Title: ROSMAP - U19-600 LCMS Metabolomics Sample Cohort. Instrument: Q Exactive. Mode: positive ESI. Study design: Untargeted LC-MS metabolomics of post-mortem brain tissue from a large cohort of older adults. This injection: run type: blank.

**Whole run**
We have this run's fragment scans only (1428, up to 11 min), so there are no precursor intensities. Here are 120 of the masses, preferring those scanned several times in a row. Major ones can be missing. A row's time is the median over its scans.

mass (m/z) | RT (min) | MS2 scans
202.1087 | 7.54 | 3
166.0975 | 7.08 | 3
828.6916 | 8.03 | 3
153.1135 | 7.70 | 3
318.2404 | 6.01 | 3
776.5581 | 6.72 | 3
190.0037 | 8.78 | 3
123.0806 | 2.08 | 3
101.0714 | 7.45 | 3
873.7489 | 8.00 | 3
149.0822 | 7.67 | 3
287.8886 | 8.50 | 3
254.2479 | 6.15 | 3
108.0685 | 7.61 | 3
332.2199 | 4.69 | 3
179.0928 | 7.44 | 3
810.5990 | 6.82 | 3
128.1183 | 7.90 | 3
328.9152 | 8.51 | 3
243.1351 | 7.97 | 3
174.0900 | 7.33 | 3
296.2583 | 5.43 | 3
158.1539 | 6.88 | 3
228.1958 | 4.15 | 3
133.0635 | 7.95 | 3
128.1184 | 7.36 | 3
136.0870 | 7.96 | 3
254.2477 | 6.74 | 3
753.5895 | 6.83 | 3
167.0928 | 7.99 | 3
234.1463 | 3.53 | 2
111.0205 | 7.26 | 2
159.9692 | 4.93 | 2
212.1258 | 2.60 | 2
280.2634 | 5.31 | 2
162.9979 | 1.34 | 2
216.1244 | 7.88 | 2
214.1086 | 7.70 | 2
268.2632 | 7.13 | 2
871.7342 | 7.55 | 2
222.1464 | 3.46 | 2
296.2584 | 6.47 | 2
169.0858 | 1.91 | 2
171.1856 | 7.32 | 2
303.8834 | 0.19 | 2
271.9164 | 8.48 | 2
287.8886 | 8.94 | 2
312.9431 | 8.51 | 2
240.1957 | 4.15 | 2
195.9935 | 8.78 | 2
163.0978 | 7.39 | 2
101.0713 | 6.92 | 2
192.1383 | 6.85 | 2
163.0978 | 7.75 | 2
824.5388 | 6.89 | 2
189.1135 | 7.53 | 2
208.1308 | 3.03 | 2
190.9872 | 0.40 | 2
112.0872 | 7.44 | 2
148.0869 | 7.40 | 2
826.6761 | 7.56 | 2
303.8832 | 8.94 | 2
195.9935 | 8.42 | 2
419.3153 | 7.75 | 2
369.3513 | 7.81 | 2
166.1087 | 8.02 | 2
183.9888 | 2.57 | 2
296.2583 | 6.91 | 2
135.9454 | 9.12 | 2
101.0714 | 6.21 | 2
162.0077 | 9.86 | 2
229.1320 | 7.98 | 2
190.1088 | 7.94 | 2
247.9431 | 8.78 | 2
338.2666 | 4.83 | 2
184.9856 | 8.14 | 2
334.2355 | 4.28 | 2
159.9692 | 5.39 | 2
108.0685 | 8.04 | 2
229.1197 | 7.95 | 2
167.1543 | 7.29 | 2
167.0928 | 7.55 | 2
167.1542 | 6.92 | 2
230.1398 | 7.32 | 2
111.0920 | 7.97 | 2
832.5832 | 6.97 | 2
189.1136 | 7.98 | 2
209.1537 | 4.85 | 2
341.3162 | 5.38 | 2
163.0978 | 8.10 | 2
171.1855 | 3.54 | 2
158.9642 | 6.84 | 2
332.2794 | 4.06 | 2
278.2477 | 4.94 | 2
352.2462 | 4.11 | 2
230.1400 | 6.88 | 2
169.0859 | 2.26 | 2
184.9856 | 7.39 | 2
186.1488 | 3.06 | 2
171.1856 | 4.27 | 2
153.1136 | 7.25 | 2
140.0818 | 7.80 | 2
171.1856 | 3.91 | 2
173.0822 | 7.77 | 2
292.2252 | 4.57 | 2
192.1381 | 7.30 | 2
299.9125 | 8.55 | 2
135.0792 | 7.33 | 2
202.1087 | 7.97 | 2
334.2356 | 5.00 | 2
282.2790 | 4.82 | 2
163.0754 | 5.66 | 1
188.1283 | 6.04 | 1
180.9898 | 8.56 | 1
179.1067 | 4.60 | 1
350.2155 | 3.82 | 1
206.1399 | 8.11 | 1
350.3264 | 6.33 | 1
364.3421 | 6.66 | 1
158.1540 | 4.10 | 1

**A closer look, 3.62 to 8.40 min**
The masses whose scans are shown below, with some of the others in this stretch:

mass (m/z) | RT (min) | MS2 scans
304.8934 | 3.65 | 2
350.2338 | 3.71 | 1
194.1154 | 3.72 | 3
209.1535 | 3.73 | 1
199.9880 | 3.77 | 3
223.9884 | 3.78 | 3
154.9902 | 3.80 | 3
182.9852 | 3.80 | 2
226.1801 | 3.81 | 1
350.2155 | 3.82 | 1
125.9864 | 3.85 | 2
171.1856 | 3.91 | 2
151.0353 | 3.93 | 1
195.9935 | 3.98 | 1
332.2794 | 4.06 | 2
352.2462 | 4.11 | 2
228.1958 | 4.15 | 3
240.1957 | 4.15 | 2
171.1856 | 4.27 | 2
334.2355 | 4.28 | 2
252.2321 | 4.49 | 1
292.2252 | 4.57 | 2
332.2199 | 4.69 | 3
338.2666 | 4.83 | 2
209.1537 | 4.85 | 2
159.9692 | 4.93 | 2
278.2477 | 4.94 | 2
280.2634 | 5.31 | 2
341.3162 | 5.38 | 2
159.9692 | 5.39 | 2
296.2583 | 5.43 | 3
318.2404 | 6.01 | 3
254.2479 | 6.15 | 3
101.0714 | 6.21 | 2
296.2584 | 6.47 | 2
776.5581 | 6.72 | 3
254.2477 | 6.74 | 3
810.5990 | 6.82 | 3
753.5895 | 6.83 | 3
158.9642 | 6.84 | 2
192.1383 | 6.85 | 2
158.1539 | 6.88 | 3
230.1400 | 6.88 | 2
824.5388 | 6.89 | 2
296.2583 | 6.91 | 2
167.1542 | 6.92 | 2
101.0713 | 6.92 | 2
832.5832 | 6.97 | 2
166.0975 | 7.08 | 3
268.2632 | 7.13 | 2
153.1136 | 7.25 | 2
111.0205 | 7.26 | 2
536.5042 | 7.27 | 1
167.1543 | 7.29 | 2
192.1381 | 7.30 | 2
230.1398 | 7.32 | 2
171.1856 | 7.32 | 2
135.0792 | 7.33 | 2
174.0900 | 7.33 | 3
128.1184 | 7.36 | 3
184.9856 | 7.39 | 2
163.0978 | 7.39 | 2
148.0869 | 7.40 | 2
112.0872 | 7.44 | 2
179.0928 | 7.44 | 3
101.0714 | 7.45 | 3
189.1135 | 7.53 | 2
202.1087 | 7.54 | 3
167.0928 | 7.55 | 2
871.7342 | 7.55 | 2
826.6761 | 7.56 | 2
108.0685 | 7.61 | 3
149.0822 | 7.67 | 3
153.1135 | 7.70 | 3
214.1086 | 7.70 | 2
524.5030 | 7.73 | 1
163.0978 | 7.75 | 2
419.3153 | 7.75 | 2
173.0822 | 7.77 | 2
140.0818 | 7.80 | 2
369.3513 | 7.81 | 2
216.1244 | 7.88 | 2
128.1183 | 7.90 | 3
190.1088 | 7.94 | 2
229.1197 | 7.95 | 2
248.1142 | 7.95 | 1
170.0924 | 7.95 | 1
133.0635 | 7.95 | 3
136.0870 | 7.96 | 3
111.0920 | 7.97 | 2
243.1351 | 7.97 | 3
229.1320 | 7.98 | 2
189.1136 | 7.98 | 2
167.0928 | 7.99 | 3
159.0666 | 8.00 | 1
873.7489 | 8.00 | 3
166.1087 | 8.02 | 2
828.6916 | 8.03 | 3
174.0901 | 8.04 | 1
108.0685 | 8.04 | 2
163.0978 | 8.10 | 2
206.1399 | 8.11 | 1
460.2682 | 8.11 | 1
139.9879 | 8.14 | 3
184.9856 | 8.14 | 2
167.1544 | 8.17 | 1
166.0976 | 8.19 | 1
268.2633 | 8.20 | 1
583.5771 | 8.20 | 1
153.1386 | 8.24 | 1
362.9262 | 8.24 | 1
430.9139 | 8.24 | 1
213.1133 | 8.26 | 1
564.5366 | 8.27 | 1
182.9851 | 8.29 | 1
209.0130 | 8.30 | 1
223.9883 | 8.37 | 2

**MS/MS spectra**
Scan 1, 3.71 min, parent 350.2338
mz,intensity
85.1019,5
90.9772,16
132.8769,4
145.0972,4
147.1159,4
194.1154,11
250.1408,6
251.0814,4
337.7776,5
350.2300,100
Not annotated.

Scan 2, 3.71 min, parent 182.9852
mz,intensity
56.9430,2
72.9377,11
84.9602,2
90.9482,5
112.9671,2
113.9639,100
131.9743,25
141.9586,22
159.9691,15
Likely inorganic or metal-containing ion. Estimated probability 0.80.

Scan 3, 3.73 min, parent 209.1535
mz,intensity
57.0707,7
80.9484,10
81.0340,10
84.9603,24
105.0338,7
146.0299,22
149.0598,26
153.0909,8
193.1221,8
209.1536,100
Ion formula C13H21O2+; adduct and structure open. This scan alone may not settle the call.

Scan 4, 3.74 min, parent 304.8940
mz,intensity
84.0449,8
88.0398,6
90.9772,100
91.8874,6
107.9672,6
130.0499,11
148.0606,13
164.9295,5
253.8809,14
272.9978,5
Likely inorganic or metal-containing ion. This scan alone may not settle the call. Estimated probability 0.77.

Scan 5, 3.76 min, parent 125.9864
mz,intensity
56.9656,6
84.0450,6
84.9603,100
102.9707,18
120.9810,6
Likely calcium adduct ion: CaC3H4NO2+. Estimated probability 0.65.

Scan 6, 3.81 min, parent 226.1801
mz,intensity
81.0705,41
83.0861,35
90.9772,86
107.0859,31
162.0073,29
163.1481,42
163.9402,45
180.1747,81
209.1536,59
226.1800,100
Ion formula C13H24NO2+; adduct and structure open. Estimated probability 0.98.
Fragment ions:
- 81.0705 C6H9+
- 83.0861 C6H11+
- 107.0859 C8H11+
- 163.1481 C12H19+ (CH5NO2 lost)
- 180.1747 C12H22N+ (CH2O2 lost)
- 209.1536 C13H21O2+ (NH3 lost)
- 226.1800 C13H24NO2+ (precursor)

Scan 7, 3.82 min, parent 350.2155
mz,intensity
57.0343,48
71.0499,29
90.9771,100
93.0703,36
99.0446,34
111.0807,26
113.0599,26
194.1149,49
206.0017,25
Ion formula probably C20H32NO2S+. This scan alone may not settle the call. Estimated probability 0.76.
Fragment ions:
- 57.0343 C3H5O+
- 71.0499 C4H7O+
- 93.0703 C7H9+
- 99.0446 C5H7O2+
- 111.0807 C7H11O+
- 113.0599 C6H9O2+

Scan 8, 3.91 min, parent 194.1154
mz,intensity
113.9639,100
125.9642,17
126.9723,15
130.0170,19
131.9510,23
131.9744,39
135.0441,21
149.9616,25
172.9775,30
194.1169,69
Likely inorganic or metal-containing ion. This scan alone may not settle the call. Estimated probability 0.78.

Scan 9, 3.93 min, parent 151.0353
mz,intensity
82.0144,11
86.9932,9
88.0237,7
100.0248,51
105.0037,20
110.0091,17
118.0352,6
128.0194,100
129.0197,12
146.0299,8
Likely magnesium adduct ion: MgC5H7N2O2+. Estimated probability 0.79.

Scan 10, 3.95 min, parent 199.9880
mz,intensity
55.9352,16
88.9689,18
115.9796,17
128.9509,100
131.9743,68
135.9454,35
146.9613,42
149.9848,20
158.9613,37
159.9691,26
Likely inorganic or metal-containing ion. Estimated probability 0.80.

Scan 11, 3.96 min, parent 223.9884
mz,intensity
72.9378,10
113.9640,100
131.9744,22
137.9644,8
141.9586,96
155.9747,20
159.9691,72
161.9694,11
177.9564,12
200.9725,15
Likely inorganic or metal-containing ion. Estimated probability 0.80.

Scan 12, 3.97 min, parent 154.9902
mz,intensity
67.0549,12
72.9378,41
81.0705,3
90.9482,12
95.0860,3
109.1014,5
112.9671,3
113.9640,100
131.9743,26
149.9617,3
Likely inorganic or metal-containing ion. Estimated probability 0.80.

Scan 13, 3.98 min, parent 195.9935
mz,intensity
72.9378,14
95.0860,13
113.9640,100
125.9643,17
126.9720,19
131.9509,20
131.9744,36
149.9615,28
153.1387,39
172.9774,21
Likely inorganic or metal-containing ion. Estimated probability 0.80.

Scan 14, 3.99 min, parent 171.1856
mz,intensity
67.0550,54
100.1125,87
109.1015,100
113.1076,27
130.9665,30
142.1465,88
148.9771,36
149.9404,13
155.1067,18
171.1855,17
C10H23N2+; most likely C10H22N2 as [M+H]+. No structure assigned. Estimated probability 0.84.
Fragment ions:
- 67.0550 C5H7+
- 100.1125 C6H14N+ (C4H9N lost)
- 113.1076 C6H13N2+ (C4H10 lost)
- 171.1855 C10H23N2+ (precursor)

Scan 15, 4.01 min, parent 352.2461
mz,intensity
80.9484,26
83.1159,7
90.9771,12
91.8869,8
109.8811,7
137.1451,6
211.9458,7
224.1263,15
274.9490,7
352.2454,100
Ion formula probably C18H35NNaO4+. This ion alone may not settle the call.

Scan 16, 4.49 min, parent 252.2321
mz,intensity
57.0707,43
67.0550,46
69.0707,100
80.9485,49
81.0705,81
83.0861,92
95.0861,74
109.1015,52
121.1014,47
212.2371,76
C16H30NO+; most likely C16H29NO as [M+H]+. No structure assigned. Estimated probability 0.78.
Fragment ions:
- 57.0707 C4H9+
- 67.0550 C5H7+
- 69.0707 C5H9+
- 81.0705 C6H9+
- 83.0861 C6H11+
- 95.0861 C7H11+
- 109.1015 C8H13+
- 121.1014 C9H13+

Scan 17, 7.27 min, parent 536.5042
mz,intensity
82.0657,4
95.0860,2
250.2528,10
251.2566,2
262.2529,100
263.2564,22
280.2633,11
C34H66NO3+; most likely C34H65NO3 as [M+H]+. No structure assigned. Estimated probability 0.94. Likely class: Sphingolipids.
Fragment ions:
- 82.0657 C5H8N+
- 250.2528 C17H32N+
- 262.2529 C18H32N+
- 280.2633 C18H34NO+

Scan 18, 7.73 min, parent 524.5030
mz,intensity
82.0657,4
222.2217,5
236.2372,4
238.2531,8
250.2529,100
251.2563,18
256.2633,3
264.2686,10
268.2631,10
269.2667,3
C33H66NO3+; most likely C33H65NO3 as [M+H]+. No structure assigned. Estimated probability 0.98.
Fragment ions:
- 222.2217 C15H28N+
- 236.2372 C16H30N+
- 238.2531 C16H32N+
- 250.2529 C17H32N+
- 264.2686 C18H34N+
- 268.2631 C17H34NO+

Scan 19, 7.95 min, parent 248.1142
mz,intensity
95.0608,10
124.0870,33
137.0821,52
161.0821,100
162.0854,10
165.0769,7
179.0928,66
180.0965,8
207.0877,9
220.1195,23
Ion formula probably C11H14N5O2+. Estimated probability 0.61.
Fragment ions:
- 95.0608 C5H7N2+
- 124.0870 C6H10N3+
- 137.0821 C6H9N4+
- 161.0821 C8H9N4+ (C3H5NO2 lost)
- 165.0769 C7H9N4O+ (C4H5NO lost)
- 179.0928 C8H11N4O+ (C3H3NO lost)
- 207.0877 C9H11N4O2+ (C2H3N lost)
- 220.1195 C10H14N5O+ (CO lost)

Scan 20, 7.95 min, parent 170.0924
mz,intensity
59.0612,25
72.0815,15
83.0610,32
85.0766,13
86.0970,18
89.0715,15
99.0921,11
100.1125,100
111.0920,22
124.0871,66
C7H12N3O2+; most likely C7H11N3O2 as [M+H]+. No structure assigned. Estimated probability 0.79.
Fragment ions:
- 59.0612 C2H7N2+
- 72.0815 C4H10N+ (C3H2N2O2 lost)
- 83.0610 C4H7N2+ (C3H5NO2 lost)
- 85.0766 C4H9N2+ (C3H3NO2 lost)
- 86.0970 C5H12N+ (C2N2O2 lost)
- 89.0715 C3H9N2O+ (C4H3NO lost)
- 99.0921 C5H11N2+ (C2HNO2 lost)
- 111.0920 C6H11N2+ (CHNO2 lost)
- 124.0871 C6H10N3+ (CH2O2 lost)
Candidates, with the chance of each:
- 1-Methyl-L-histidine, Cn1cnc(CC(N)C(=O)O)c1 as [M+H]+: 6%
- 3-methylhistidine, C[n+]1c[nH]cc1CC(N)C(=O)O as [M+H]+: 6%
- 2-(1H-imidazol-5-ylmethylamino)propanoic acid, CC(NCc1cnc[nH]1)C(=O)O as [M+H]+: 4%
- something else: 84%

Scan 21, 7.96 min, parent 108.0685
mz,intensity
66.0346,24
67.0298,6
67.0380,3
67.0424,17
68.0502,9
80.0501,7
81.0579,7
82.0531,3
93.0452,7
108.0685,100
Precursor loses HCN to 81.0579.

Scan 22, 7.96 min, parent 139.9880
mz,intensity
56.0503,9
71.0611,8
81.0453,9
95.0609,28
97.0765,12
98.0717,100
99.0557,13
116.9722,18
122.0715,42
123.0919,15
Likely inorganic or metal-containing ion. This scan alone may not settle the call. Estimated probability 0.78.

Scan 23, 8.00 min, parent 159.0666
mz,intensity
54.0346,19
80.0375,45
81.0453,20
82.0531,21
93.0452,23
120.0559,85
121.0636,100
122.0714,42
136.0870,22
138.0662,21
Level 4: C8H7N4+.
Fragment ions:
- 54.0346 C3H4N+
- 80.0375 C4H4N2+•
- 81.0453 C4H5N2+ (C4H2N2 lost)
- 93.0452 C5H5N2+ (C3H2N2 lost)
- 120.0559 C6H6N3+ (C2HN lost)

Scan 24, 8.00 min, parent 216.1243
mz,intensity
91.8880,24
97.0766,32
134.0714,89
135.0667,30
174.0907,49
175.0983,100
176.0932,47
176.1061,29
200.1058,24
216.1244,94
Ion formula C11H14N5+; adduct and structure open. This scan alone may not settle the call. Estimated probability 0.94.
Fragment ions:
- 97.0766 C5H9N2+
- 134.0714 C7H8N3+ (C4H6N2 lost)
- 135.0667 C6H7N4+ (C5H7N lost)
- 174.0907 C9H10N4+•
- 175.0983 C9H11N4+ (C2H3N lost)
- 176.0932 C8H10N5+ (C3H4 lost)
- 176.1061 C9H12N4+•
- 200.1058 C11H12N4+•
- 216.1244 C11H14N5+ (precursor)

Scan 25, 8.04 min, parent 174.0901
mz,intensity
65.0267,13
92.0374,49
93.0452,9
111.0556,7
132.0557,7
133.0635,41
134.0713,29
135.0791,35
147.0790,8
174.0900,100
Precursor loses HCN to 147.0790.

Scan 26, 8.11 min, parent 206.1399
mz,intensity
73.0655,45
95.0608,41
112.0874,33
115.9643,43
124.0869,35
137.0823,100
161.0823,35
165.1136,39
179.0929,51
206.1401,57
Ion formula probably C10H16N5+. Estimated probability 0.68.
Fragment ions:
- 95.0608 C5H7N2+
- 112.0874 C5H10N3+ (C5H6N2 lost)
- 124.0869 C6H10N3+ (C4H6N2 lost)
- 137.0823 C6H9N4+ (C4H7N lost)
- 161.0823 C8H9N4+ (C2H7N lost)
- 165.1136 C8H13N4+ (C2H3N lost)
- 206.1401 C10H16N5+ (precursor)

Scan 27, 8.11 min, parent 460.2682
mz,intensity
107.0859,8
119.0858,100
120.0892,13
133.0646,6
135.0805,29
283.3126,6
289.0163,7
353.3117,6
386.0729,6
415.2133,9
Ion formula probably C26H38NO6+. This scan alone may not settle the call. Estimated probability 0.70.
Fragment ions:
- 107.0859 C8H11+
- 119.0858 C9H11+
- 133.0646 C9H9O+
- 135.0805 C9H11O+
- 415.2133 C24H31O6+ (C2H7N lost)

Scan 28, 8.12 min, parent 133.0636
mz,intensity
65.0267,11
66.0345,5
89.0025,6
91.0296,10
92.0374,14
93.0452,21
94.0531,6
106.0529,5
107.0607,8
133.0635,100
Precursor loses HCN to 106.0529.

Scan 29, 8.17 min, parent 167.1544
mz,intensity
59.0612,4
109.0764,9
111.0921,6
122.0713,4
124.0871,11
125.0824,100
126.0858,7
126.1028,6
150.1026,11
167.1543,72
Ion formula probably C10H19N2+. The call may need more than this one scan. Some main peaks are unassigned, so the spectrum may be mixed.

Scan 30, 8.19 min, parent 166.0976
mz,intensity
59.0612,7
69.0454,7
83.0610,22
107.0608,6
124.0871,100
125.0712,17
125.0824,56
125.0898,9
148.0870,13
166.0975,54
C8H12N3O+; most likely C8H11N3O as [M+H]+. No structure assigned. Estimated probability 0.89.
Fragment ions:
- 59.0612 C2H7N2+
- 69.0454 C3H5N2+ (C5H7NO lost)
- 83.0610 C4H7N2+ (C4H5NO lost)
- 107.0608 C6H7N2+ (C2H5NO lost)
- 124.0871 C6H10N3+ (C2H2O lost)
- 125.0712 C6H9N2O+ (C2H3N lost)
- 148.0870 C8H10N3+ (H2O lost)
- 166.0975 C8H12N3O+ (precursor)
Candidates for C8H11N3O [M+H]+, with the chance of each:
- N-(2,5-dimethylpyrimidin-4-yl)acetamide, CC(=O)Nc1nc(C)ncc1C (in silico): 9%
- CC(=O)Nc1cnc(C)nc1C (in silico): 4%
- CC(=O)Nc1nc(C)cnc1C (in silico): 4%
- something else: 83%

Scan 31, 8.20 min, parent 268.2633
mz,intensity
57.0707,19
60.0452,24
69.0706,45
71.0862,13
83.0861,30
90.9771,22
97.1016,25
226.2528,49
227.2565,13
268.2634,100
Ion formula probably C17H34NO+. Estimated probability 0.88.
Fragment ions:
- 57.0707 C4H9+
- 60.0452 C2H6NO+
- 69.0706 C5H9+
- 71.0862 C5H11+
- 83.0861 C6H11+
- 97.1016 C7H13+
- 226.2528 C15H32N+ (C2H2O lost)
- 268.2634 C17H34NO+ (precursor)

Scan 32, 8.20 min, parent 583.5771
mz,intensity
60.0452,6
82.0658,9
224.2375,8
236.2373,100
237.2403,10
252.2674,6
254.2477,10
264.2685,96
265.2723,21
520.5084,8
Likely the lipid Cer 36:1;O2 (C36H71NO3, [M+NH4]+). Estimated probability 0.79.
Fragment ions:
- 60.0452 C2H6NO+
- 82.0658 C5H8N+
- 224.2375 C15H30N+
- 236.2373 C16H30N+
- 254.2477 C16H32NO+
- 264.2685 C18H34N+
- 520.5084 C34H66NO2+

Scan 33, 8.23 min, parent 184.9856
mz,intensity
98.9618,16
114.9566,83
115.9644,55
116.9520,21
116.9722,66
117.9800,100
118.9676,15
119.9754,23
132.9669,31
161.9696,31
Likely inorganic or metal-containing ion. Estimated probability 0.80.

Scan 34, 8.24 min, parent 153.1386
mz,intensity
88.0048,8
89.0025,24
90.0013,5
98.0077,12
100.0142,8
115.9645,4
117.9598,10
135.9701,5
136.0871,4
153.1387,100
Ion formula C9H17N2+; adduct and structure open. This scan alone may not settle the call.

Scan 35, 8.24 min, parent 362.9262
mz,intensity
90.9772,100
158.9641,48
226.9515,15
Likely salt cluster ion. Estimated probability 0.94.

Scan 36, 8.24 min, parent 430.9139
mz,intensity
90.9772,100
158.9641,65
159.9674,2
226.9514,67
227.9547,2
Likely salt cluster ion. Estimated probability 0.84.

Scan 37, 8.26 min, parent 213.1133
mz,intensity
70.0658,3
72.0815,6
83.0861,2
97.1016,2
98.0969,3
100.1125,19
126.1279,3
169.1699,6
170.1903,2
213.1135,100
Ion formula probably C12H13N4+. This ion alone may not settle the call.

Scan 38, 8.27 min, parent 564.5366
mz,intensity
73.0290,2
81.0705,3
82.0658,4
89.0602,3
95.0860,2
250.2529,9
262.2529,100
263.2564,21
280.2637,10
A weak lead: Cer 36:2;O2, C36H69NO3, [M+H]+. Estimated probability 0.52.
Fragment ions:
- 250.2529 C17H32N+
- 262.2529 C18H32N+
- 280.2637 C18H34NO+

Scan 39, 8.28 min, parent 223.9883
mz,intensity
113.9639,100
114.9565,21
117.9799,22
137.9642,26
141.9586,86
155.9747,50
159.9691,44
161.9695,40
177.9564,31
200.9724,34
Likely inorganic or metal-containing ion. Estimated probability 0.80.

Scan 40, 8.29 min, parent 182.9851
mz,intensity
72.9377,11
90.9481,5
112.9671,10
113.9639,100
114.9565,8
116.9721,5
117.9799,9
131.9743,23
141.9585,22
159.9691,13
Likely inorganic or metal-containing ion. Estimated probability 0.80.

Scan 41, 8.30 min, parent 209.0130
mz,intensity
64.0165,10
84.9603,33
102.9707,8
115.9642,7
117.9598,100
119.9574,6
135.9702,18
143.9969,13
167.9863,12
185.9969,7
Likely inorganic or metal-containing ion. Estimated probability 0.80.

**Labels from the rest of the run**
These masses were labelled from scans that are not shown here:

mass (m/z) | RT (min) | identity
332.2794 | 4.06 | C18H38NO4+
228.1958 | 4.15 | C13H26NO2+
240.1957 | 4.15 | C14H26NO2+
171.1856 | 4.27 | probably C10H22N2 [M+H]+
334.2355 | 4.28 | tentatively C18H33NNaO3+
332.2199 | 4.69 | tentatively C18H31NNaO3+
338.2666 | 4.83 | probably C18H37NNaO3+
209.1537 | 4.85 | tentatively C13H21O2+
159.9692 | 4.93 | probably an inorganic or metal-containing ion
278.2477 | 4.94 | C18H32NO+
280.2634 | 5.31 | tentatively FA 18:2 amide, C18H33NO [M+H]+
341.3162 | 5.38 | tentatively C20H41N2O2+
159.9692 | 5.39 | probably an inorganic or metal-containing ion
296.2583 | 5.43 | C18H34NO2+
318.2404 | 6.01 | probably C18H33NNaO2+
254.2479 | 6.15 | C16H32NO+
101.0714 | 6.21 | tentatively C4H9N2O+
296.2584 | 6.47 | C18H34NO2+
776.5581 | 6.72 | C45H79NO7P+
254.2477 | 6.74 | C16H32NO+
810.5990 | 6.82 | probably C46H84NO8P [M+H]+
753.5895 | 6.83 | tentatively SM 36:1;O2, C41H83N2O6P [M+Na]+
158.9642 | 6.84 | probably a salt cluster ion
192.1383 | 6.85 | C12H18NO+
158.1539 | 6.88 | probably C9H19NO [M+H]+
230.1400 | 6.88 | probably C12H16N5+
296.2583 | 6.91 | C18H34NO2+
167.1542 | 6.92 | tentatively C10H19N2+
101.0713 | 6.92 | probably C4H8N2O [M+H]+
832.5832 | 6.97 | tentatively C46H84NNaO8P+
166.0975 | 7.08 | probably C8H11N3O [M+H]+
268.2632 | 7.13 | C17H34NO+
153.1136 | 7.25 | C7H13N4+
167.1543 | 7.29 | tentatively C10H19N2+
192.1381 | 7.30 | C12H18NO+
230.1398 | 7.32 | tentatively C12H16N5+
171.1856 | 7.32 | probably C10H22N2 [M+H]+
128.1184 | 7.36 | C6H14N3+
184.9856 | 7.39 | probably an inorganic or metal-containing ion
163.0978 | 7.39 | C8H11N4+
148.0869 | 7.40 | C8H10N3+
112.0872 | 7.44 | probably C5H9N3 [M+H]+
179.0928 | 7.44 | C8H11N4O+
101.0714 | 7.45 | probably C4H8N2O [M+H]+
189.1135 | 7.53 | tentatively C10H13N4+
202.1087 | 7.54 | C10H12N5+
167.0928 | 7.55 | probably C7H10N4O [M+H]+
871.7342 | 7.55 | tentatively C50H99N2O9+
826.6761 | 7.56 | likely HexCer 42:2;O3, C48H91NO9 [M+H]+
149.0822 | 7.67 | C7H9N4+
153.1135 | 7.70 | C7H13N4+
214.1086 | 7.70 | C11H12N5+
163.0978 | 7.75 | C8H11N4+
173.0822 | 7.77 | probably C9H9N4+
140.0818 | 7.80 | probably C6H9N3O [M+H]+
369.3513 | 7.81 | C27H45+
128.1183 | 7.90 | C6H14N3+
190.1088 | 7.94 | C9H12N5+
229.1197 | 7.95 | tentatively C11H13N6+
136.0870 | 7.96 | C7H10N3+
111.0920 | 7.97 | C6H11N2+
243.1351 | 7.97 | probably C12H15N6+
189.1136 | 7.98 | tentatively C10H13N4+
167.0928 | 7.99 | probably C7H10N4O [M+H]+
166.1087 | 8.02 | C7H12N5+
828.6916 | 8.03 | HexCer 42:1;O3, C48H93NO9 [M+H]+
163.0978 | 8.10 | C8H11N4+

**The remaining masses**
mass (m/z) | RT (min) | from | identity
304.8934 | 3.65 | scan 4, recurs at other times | probably an inorganic or metal-containing ion (perhaps background, or a peak's tail)
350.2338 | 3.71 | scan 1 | unlabelled
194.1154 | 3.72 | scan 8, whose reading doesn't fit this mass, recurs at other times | unlabelled (perhaps background, or a peak's tail)
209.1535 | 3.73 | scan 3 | probably C13H21O2+
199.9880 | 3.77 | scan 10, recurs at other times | probably an inorganic or metal-containing ion (perhaps background, or a peak's tail)
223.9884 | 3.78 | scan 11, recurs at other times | probably an inorganic or metal-containing ion (perhaps background, or a peak's tail)
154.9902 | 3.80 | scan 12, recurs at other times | probably an inorganic or metal-containing ion (perhaps background, or a peak's tail)
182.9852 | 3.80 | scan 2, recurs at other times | probably an inorganic or metal-containing ion (perhaps background, or a peak's tail)
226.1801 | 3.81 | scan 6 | C13H24NO2+
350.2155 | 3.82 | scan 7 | tentatively C20H32NO2S+
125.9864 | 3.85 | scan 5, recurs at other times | probably a calcium adduct ion (perhaps background, or a peak's tail)
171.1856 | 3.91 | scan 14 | probably C10H22N2 [M+H]+
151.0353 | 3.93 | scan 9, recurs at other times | probably a magnesium adduct ion (perhaps background, or a peak's tail)
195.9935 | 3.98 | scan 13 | probably an inorganic or metal-containing ion
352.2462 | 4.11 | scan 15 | tentatively C18H35NNaO4+
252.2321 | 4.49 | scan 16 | probably C16H29NO [M+H]+
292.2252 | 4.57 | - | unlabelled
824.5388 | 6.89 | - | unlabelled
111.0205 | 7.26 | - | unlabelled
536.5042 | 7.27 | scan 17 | probably C34H65NO3 [M+H]+
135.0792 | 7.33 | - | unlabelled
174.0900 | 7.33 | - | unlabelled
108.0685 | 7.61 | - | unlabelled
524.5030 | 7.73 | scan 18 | probably C33H65NO3 [M+H]+
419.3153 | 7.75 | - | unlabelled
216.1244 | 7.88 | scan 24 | probably C11H14N5+
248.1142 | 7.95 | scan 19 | tentatively C11H14N5O2+
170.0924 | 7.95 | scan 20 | probably C7H11N3O2 [M+H]+
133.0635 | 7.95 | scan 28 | unlabelled
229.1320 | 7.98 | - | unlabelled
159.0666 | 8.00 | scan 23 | C8H7N4+
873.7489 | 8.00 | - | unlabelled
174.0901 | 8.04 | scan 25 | unlabelled
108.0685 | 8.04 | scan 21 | unlabelled
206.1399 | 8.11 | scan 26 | tentatively C10H16N5+
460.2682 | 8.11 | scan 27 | tentatively C26H38NO6+
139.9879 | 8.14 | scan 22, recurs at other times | probably an inorganic or metal-containing ion (perhaps background, or a peak's tail)
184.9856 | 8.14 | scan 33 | probably an inorganic or metal-containing ion
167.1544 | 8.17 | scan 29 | tentatively C10H19N2+ (the spectrum may be mixed)
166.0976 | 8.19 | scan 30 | probably C8H11N3O [M+H]+
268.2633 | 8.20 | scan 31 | tentatively C17H34NO+
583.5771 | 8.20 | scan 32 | likely Cer 36:1;O2, C36H71NO3 [M+NH4]+
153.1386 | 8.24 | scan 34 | probably C9H17N2+
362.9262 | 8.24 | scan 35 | probably a salt cluster ion
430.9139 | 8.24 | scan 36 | probably a salt cluster ion
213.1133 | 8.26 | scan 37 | tentatively C12H13N4+
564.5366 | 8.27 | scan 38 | tentatively Cer 36:2;O2, C36H69NO3 [M+H]+
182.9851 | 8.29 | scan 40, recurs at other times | probably an inorganic or metal-containing ion (perhaps background, or a peak's tail)
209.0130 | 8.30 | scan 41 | probably an inorganic or metal-containing ion
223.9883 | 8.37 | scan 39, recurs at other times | probably an inorganic or metal-containing ion (perhaps background, or a peak's tail)